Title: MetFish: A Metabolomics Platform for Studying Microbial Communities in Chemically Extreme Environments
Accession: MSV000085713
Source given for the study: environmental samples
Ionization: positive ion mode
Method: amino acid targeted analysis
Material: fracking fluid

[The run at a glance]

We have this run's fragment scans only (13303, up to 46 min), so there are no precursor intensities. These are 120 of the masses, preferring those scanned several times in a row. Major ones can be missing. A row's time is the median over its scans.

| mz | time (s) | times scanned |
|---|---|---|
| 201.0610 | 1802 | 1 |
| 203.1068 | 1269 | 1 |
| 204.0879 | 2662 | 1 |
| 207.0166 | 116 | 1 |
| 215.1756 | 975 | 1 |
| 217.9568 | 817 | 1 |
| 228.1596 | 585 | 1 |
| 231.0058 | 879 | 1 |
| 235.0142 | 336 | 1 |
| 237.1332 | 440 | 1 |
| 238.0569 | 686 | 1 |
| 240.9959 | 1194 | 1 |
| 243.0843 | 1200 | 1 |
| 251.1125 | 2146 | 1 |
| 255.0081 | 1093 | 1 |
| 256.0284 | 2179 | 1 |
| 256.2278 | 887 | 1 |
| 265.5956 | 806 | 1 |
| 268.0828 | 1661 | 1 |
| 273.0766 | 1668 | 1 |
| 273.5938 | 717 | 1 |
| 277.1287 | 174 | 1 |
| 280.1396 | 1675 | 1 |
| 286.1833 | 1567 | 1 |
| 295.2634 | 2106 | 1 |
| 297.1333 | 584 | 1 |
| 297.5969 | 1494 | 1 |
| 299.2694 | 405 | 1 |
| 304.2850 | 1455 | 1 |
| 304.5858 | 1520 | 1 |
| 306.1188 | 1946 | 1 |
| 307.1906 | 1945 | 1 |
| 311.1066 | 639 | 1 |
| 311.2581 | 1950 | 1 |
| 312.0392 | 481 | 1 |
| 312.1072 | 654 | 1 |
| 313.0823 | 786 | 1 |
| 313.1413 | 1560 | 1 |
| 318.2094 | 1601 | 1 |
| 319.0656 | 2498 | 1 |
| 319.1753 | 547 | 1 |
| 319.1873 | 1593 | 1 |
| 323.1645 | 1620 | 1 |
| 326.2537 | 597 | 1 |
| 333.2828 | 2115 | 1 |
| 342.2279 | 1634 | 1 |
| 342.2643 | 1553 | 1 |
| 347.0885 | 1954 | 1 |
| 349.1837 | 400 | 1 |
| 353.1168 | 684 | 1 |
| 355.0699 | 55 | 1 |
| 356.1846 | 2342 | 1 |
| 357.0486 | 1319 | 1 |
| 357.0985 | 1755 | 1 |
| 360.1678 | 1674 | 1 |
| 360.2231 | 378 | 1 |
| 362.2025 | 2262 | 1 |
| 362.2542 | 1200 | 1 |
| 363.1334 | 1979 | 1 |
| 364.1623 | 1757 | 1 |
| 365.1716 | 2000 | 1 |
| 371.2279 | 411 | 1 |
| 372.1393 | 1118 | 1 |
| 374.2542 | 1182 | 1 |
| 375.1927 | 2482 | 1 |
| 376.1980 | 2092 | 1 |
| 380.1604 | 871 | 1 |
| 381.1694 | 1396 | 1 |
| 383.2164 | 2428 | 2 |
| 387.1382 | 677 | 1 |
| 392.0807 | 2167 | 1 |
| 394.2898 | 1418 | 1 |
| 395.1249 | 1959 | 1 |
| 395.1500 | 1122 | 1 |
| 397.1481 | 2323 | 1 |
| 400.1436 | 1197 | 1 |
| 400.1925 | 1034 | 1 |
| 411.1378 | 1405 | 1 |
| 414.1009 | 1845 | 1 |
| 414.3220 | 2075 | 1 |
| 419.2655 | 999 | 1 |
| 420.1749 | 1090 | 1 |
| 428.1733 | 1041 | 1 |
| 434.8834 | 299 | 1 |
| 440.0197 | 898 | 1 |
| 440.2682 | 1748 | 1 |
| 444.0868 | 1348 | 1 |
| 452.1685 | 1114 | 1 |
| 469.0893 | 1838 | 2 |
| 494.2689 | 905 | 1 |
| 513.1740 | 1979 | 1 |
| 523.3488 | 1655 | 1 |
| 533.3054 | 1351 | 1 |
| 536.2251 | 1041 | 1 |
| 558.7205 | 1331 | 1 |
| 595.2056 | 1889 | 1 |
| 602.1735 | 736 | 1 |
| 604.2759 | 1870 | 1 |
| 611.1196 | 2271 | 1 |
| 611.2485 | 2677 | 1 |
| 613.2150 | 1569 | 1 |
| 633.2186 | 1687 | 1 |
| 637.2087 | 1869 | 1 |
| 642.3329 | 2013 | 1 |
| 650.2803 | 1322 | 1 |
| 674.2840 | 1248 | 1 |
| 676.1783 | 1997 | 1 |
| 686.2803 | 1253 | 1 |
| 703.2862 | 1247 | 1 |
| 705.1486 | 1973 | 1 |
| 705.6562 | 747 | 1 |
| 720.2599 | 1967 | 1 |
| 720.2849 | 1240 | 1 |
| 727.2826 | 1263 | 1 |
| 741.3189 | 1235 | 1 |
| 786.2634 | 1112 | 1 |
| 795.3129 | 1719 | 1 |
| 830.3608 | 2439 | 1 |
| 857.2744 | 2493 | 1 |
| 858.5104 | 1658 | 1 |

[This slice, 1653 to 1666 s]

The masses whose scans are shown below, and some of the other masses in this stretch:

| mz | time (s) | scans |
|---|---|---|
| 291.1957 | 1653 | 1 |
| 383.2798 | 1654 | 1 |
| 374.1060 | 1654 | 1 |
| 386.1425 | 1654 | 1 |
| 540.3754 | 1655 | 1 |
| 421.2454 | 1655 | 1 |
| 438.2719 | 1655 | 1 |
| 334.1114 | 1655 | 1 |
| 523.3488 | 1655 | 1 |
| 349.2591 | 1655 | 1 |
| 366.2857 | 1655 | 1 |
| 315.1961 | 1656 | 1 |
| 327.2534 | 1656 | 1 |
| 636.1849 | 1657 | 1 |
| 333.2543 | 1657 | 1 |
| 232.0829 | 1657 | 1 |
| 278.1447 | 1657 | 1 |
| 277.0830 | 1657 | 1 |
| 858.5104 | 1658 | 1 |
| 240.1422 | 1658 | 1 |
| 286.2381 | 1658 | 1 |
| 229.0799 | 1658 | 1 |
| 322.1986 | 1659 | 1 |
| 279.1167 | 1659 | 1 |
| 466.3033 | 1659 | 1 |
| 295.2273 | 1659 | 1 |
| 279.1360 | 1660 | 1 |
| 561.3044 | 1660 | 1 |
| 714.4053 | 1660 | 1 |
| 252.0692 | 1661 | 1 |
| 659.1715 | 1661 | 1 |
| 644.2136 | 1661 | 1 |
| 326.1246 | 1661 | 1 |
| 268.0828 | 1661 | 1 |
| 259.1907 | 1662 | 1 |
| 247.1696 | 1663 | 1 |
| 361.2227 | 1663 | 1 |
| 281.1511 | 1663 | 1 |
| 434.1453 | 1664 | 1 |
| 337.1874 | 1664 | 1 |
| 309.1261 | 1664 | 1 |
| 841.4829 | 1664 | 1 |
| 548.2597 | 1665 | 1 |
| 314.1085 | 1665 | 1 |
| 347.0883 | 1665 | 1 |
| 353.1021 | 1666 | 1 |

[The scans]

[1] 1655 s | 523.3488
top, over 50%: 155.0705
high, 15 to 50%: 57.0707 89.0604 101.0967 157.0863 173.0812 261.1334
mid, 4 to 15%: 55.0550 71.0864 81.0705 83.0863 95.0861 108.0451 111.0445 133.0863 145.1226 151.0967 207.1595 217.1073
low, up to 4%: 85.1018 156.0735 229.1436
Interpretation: Peaks explained: 173.0812 C8H13O4+, 157.0863 C8H13O3+, 155.0705 C8H11O3+, 101.0967 C6H13O+, 89.0604 C4H9O2+, 57.0707 C4H9+. Tentatively bis[2-[2-(2-butoxyethoxy)ethoxy]ethyl] hexanedioate, CCCCOCCOCCOCCOC(=O)CCCCC(=O)OCCOCCOCCOCCCC or a related isomer (C26H50O10, [M+H]+). Confidence 0.53. Likely class: Organooxygen compounds.
Chance of each structure for C26H50O10 [M+H]+:
bis[2-[2-(2-butoxyethoxy)ethoxy]ethyl] hexanedioate, CCCCOCCOCCOCCOC(=O)CCCCC(=O)OCCOCCOCCOCCCC: 44%
none of these: 56%

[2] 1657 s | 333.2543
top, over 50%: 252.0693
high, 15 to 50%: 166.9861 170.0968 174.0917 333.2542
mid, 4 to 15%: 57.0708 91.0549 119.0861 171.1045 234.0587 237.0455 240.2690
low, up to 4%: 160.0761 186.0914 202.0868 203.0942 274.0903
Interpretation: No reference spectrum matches. Formula: undetermined. Small ions: 119.0861 C9H11+, 91.0549 C7H7+.

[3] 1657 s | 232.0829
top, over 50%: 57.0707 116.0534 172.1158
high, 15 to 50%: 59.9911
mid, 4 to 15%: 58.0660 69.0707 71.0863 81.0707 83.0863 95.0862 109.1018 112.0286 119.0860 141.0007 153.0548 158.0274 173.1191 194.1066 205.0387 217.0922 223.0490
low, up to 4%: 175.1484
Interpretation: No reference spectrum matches. Candidate ion formulas, none certain: C10H18NOS2+ 0.66. The first would be C10H17NOS2 as [M+H]+. Assuming C10H18NOS2+: fragments: 172.1158 C9H18NS+, 116.0534 C5H10NS+, 95.0862 C7H11+, 59.9911 CH2NS+, 58.0660 C3H8N+, 57.0707 C4H9+.

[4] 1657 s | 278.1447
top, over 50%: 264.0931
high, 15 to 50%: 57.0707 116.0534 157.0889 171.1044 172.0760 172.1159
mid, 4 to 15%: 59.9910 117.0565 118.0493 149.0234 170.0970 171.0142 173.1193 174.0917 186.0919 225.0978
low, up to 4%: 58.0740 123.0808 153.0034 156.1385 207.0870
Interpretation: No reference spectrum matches. Formula: undetermined. Small ions: 57.0707 C4H9+.

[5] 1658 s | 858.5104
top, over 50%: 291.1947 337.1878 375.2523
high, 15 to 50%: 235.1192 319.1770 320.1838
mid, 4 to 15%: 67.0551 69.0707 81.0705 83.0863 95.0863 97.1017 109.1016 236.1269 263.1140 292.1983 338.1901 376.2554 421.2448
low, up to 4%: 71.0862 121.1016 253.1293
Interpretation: Likely formula C21H32N4O5 ([2M+NH4]+, ion C42H68N9O10+). Another ion of the same compound would help confirm this. Confidence 0.77.

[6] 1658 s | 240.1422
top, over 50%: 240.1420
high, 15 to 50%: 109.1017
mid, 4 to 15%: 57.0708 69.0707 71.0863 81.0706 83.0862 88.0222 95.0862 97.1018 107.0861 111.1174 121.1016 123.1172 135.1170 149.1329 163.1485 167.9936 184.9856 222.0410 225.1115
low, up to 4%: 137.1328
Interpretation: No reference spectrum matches. Candidate ion formulas, none certain: C13H22NOS+ 0.85. The first would be C13H21NOS as [M+H]+. Assuming C13H22NOS+: fragments: 109.1017 C8H13+, 95.0862 C7H11+, 57.0708 C4H9+.

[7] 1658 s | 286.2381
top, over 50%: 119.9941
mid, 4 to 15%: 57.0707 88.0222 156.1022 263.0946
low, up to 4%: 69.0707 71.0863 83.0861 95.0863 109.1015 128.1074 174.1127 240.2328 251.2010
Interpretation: Assigned product ions: 156.1022 C8H14NO2+, 57.0707 C4H9+. Likely formula C16H31NO3 ([M+H]+, ion C16H32NO3+). Some main peaks are unassigned, so the spectrum may be mixed.

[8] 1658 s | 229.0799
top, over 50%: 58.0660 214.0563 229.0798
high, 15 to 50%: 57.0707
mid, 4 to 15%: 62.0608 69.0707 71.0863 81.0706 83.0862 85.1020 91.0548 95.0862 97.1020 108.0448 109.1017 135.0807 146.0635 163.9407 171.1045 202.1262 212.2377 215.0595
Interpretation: Assigned ions: 91.0548 C7H7+, 81.0706 C6H9+, 69.0707 C5H9+, 58.0660 C3H8N+. Likely formula C13H12N2S ([M+H]+, ion C13H13N2S+). Confidence 0.92.

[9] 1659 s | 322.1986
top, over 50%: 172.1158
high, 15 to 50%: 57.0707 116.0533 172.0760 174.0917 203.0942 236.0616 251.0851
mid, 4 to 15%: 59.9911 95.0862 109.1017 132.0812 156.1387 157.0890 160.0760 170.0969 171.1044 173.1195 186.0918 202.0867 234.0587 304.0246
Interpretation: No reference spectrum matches. Formula: undetermined. Small ions: 109.1017 C8H13+, 95.0862 C7H11+, 57.0707 C4H9+.

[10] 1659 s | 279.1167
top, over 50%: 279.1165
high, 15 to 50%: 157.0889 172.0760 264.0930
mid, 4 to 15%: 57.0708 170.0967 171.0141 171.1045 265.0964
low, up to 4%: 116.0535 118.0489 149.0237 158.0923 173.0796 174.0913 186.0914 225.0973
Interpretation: Assigned product ions: 172.0760 C11H10NO+, 116.0535 C5H10NS+, 57.0708 C4H9+. Likely formula C14H18N2O2S ([M+H]+, ion C14H19N2O2S+). Confidence 0.97. Likely class: Naphthalenes.
Chance of each structure for C14H18N2O2S [M+H]+:
5-(dimethylamino)-N,N-dimethylnaphthalene-1-sulfonamide, CN(C)c1cccc2c(S(=O)(=O)N(C)C)cccc12: 21%
5-(dimethylamino)-N-ethylnaphthalene-1-sulfonamide, CCNS(=O)(=O)c1cccc2c(N(C)C)cccc12: 17%
none of these: 62%

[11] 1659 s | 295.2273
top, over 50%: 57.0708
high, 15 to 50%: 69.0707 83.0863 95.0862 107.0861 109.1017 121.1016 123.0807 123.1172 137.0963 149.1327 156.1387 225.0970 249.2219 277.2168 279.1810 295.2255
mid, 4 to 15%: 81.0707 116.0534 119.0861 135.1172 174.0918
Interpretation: Fragments: 277.2168 C18H29O2+, 149.1327 C11H17+, 123.0807 C8H11O+, 109.1017 C8H13+, 95.0862 C7H11+, 57.0708 C4H9+. Likely formula C18H30O3 ([M+H]+, ion C18H31O3+). Confidence 0.83.

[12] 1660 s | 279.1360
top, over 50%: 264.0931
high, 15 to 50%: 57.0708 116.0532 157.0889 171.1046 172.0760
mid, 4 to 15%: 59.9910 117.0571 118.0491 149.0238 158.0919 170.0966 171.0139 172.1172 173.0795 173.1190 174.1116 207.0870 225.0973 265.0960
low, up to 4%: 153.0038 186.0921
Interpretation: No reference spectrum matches. Formula: undetermined. Small ions: 57.0708 C4H9+.

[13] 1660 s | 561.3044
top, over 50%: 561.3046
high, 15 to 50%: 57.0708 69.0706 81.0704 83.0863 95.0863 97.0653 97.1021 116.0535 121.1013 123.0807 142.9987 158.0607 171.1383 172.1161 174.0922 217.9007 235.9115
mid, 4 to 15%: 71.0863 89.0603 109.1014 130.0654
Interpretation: Comes out with scan 1, and the two masses fit one molecule, C26H50O10, as [M+H]+ there and [M+K]+ here. Without that clue: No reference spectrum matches. Formula: undetermined. Small ions: 142.9987 C5H3O5+, 97.1021 C7H13+, 95.0863 C7H11+, 83.0863 C6H11+, 57.0708 C4H9+.

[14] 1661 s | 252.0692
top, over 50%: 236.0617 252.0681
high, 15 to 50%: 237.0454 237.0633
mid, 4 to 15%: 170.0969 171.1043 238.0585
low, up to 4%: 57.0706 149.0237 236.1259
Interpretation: Likely formula C12H13NO3S ([M+H]+, ion C12H14NO3S+).

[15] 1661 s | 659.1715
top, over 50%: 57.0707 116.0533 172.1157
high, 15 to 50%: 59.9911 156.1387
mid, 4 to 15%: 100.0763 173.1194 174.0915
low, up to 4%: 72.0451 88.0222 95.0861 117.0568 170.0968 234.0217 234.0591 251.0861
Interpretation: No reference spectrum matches. Formula: undetermined. Small ions: 100.0763 C5H10NO+, 57.0707 C4H9+.

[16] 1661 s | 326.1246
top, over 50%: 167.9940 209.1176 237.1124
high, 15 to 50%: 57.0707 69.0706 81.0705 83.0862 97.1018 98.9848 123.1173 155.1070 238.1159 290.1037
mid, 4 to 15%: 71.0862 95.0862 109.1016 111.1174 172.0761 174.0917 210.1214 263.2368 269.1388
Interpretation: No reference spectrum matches. Candidate ion formulas, none certain: C15H20NO7+ 0.90. The first would be C15H19NO7 as [M+H]+. Assuming C15H20NO7+: assigned ions: 290.1037 C15H16NO5+, 237.1124 C13H17O4+, 209.1176 C12H17O3+, 123.1173 C9H15+, 81.0705 C6H9+, 69.0706 C5H9+. Precursor loses 2 H2O to 290.1037.

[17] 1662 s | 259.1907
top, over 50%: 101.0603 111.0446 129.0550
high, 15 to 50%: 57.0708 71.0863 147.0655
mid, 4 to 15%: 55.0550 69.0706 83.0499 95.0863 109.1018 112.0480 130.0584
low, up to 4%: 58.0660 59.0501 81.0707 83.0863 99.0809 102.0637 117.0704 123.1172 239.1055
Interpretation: Fragments: 147.0655 C6H11O4+, 129.0550 C6H9O3+, 111.0446 C6H7O2+, 101.0603 C5H9O2+. Likely Mono(2-ethylhexyl) adipate, CCCCC(CC)COC(=O)CCCCC(=O)O or a close isomer (C14H26O4, [M+H]+). Confidence 0.82.
Chance of each structure for C14H26O4 [M+H]+:
Mono(2-ethylhexyl) adipate, CCCCC(CC)COC(=O)CCCCC(=O)O: 20%
Diisobutyl adipate, CC(C)COC(=O)CCCCC(=O)OCC(C)C: 4%
none of these: 76%

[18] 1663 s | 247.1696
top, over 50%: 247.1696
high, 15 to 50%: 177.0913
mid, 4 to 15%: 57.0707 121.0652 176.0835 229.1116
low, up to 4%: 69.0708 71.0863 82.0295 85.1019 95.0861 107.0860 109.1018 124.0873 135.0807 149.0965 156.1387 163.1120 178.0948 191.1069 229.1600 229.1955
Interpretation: Peaks explained: 191.1069 C12H15O2+, 177.0913 C11H13O2+, 163.1120 C11H15O+, 149.0965 C10H13O+, 121.0652 C8H9O+, 57.0707 C4H9+. Ion formula C16H23O2+; adduct and structure open. Confidence 0.98.

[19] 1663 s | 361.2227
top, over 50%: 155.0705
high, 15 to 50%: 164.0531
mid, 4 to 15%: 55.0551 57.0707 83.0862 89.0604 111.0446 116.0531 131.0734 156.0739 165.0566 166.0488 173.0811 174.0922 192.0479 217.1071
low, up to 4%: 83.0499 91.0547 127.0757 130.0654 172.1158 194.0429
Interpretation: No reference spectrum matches. Candidate ion formulas, none certain: C18H33O7+ 0.52. The first would be C18H32O7 as [M+H]+. Assuming C18H33O7+: assigned ions: 173.0811 C8H13O4+, 155.0705 C8H11O3+, 57.0707 C4H9+.

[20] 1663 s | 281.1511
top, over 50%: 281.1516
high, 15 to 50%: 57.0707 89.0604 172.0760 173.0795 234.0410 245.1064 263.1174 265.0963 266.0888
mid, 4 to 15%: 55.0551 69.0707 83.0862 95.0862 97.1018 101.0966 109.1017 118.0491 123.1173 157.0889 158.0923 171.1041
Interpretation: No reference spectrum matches. Formula: undetermined. Small ions: 95.0862 C7H11+, 89.0604 C4H9O2+, 83.0862 C6H11+, 57.0707 C4H9+, 55.0551 C4H7+. Possible markers: 89.0604 (polyethylene glycol unit).

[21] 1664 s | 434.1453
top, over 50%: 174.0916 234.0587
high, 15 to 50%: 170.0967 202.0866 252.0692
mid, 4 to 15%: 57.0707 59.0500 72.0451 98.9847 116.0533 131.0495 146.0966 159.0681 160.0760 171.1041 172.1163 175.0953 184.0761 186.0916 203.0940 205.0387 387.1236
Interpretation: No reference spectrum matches. Candidate ion formulas, none certain: C22H28NO4S2+ 0.16. Small ions: 146.0966 C10H12N+, 72.0451 C3H6NO+, 59.0500 C3H7O+, 57.0707 C4H9+.

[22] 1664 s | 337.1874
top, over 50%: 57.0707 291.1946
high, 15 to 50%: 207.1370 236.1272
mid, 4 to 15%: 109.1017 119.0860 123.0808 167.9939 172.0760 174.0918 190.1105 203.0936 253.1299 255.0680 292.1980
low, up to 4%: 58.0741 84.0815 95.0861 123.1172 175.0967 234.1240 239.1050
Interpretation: Fragment formulas: 253.1299 C11H17N4O3+, 57.0707 C4H9+. Best ion formula, uncertain: C16H25N4O4+. Confidence 0.60.

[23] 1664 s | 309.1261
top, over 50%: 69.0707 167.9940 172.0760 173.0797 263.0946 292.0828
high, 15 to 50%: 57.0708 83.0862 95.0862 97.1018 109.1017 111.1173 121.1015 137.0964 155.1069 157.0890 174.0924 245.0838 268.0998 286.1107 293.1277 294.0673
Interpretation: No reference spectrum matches. Formula: undetermined. Small ions: 109.1017 C8H13+, 97.1018 C7H13+, 83.0862 C6H11+, 69.0707 C5H9+, 57.0708 C4H9+.

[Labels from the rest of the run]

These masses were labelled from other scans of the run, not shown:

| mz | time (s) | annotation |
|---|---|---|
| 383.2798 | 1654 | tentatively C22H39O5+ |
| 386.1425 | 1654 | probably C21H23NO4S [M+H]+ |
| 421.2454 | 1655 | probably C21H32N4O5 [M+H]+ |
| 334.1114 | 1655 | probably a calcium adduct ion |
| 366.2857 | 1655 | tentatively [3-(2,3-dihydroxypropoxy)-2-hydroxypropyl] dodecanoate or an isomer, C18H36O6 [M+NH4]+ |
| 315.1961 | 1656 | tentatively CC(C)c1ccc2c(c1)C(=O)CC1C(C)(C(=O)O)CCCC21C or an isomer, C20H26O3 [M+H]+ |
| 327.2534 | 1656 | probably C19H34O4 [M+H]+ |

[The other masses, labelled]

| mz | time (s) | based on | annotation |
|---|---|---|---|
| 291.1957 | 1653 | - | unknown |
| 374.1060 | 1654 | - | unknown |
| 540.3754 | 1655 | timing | probably [M+NH4]+ of the molecule that gives 523.3488 (C26H50O10), usually a lab contaminant |
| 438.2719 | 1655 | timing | probably [M+NH4]+ of the molecule that gives 421.2454 (C21H32N4O5) |
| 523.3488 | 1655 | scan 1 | tentatively bis[2-[2-(2-butoxyethoxy)ethoxy]ethyl] hexanedioate or an isomer, C26H50O10 [M+H]+, usually a lab contaminant |
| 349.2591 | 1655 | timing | probably [M+H]+ of the molecule that gives 366.2857 (C18H36O6) |
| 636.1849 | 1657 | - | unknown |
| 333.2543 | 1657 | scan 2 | unknown |
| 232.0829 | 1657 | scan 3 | unknown |
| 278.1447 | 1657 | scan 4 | unknown |
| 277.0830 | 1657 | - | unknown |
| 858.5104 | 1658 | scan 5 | probably C21H32N4O5 [2M+NH4]+ |
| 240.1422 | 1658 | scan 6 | unknown |
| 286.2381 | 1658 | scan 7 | probably C16H31NO3 [M+H]+ (the spectrum may be mixed) |
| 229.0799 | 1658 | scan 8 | probably C13H12N2S [M+H]+ |
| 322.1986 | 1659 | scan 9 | unknown |
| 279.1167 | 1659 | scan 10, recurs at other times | probably C14H18N2O2S [M+H]+ (perhaps background, or a peak's tail) |
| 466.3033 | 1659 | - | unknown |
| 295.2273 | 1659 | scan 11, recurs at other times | probably C18H30O3 [M+H]+ (perhaps background, or a peak's tail) |
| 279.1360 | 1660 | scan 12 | unknown |
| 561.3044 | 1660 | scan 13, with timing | probably [M+K]+ of the molecule that gives 523.3488 (C26H50O10), usually a lab contaminant |
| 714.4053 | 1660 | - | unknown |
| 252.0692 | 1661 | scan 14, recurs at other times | probably C12H13NO3S [M+H]+ (perhaps background, or a peak's tail) |
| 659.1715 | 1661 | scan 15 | unknown |
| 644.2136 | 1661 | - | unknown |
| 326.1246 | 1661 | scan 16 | unknown |
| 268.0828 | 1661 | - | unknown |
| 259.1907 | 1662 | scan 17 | likely Mono(2-ethylhexyl) adipate or an isomer, C14H26O4 [M+H]+, usually a lab contaminant |
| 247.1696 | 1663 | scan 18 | C16H23O2+ |
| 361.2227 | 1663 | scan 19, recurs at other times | unknown (perhaps background, or a peak's tail) |
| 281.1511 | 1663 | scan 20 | unknown |
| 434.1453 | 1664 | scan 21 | unknown |
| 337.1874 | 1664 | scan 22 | tentatively C16H25N4O4+ |
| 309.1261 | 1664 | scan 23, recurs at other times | unknown (perhaps background, or a peak's tail) |
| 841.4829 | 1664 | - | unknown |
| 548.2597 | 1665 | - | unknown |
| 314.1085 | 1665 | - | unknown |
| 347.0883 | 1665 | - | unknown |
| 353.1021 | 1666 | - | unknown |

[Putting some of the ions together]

- At 1655 s, 2 masses probably come from one molecule, C21H32N4O5: 421.2454 [M+H]+ and 438.2719 [M+NH4]+.
- At 1655 s, 3 masses probably come from one molecule, tentatively bis[2-[2-(2-butoxyethoxy)ethoxy]ethyl] hexanedioate or an isomer (C26H50O10), usually a lab contaminant: 523.3488 [M+H]+, 540.3754 [M+NH4]+ and 561.3044 [M+K]+.
- At 1655 s, 2 masses probably come from one molecule, tentatively [3-(2,3-dihydroxypropoxy)-2-hydroxypropyl] dodecanoate or an isomer (C18H36O6): 366.2857 [M+NH4]+ and 349.2591 [M+H]+.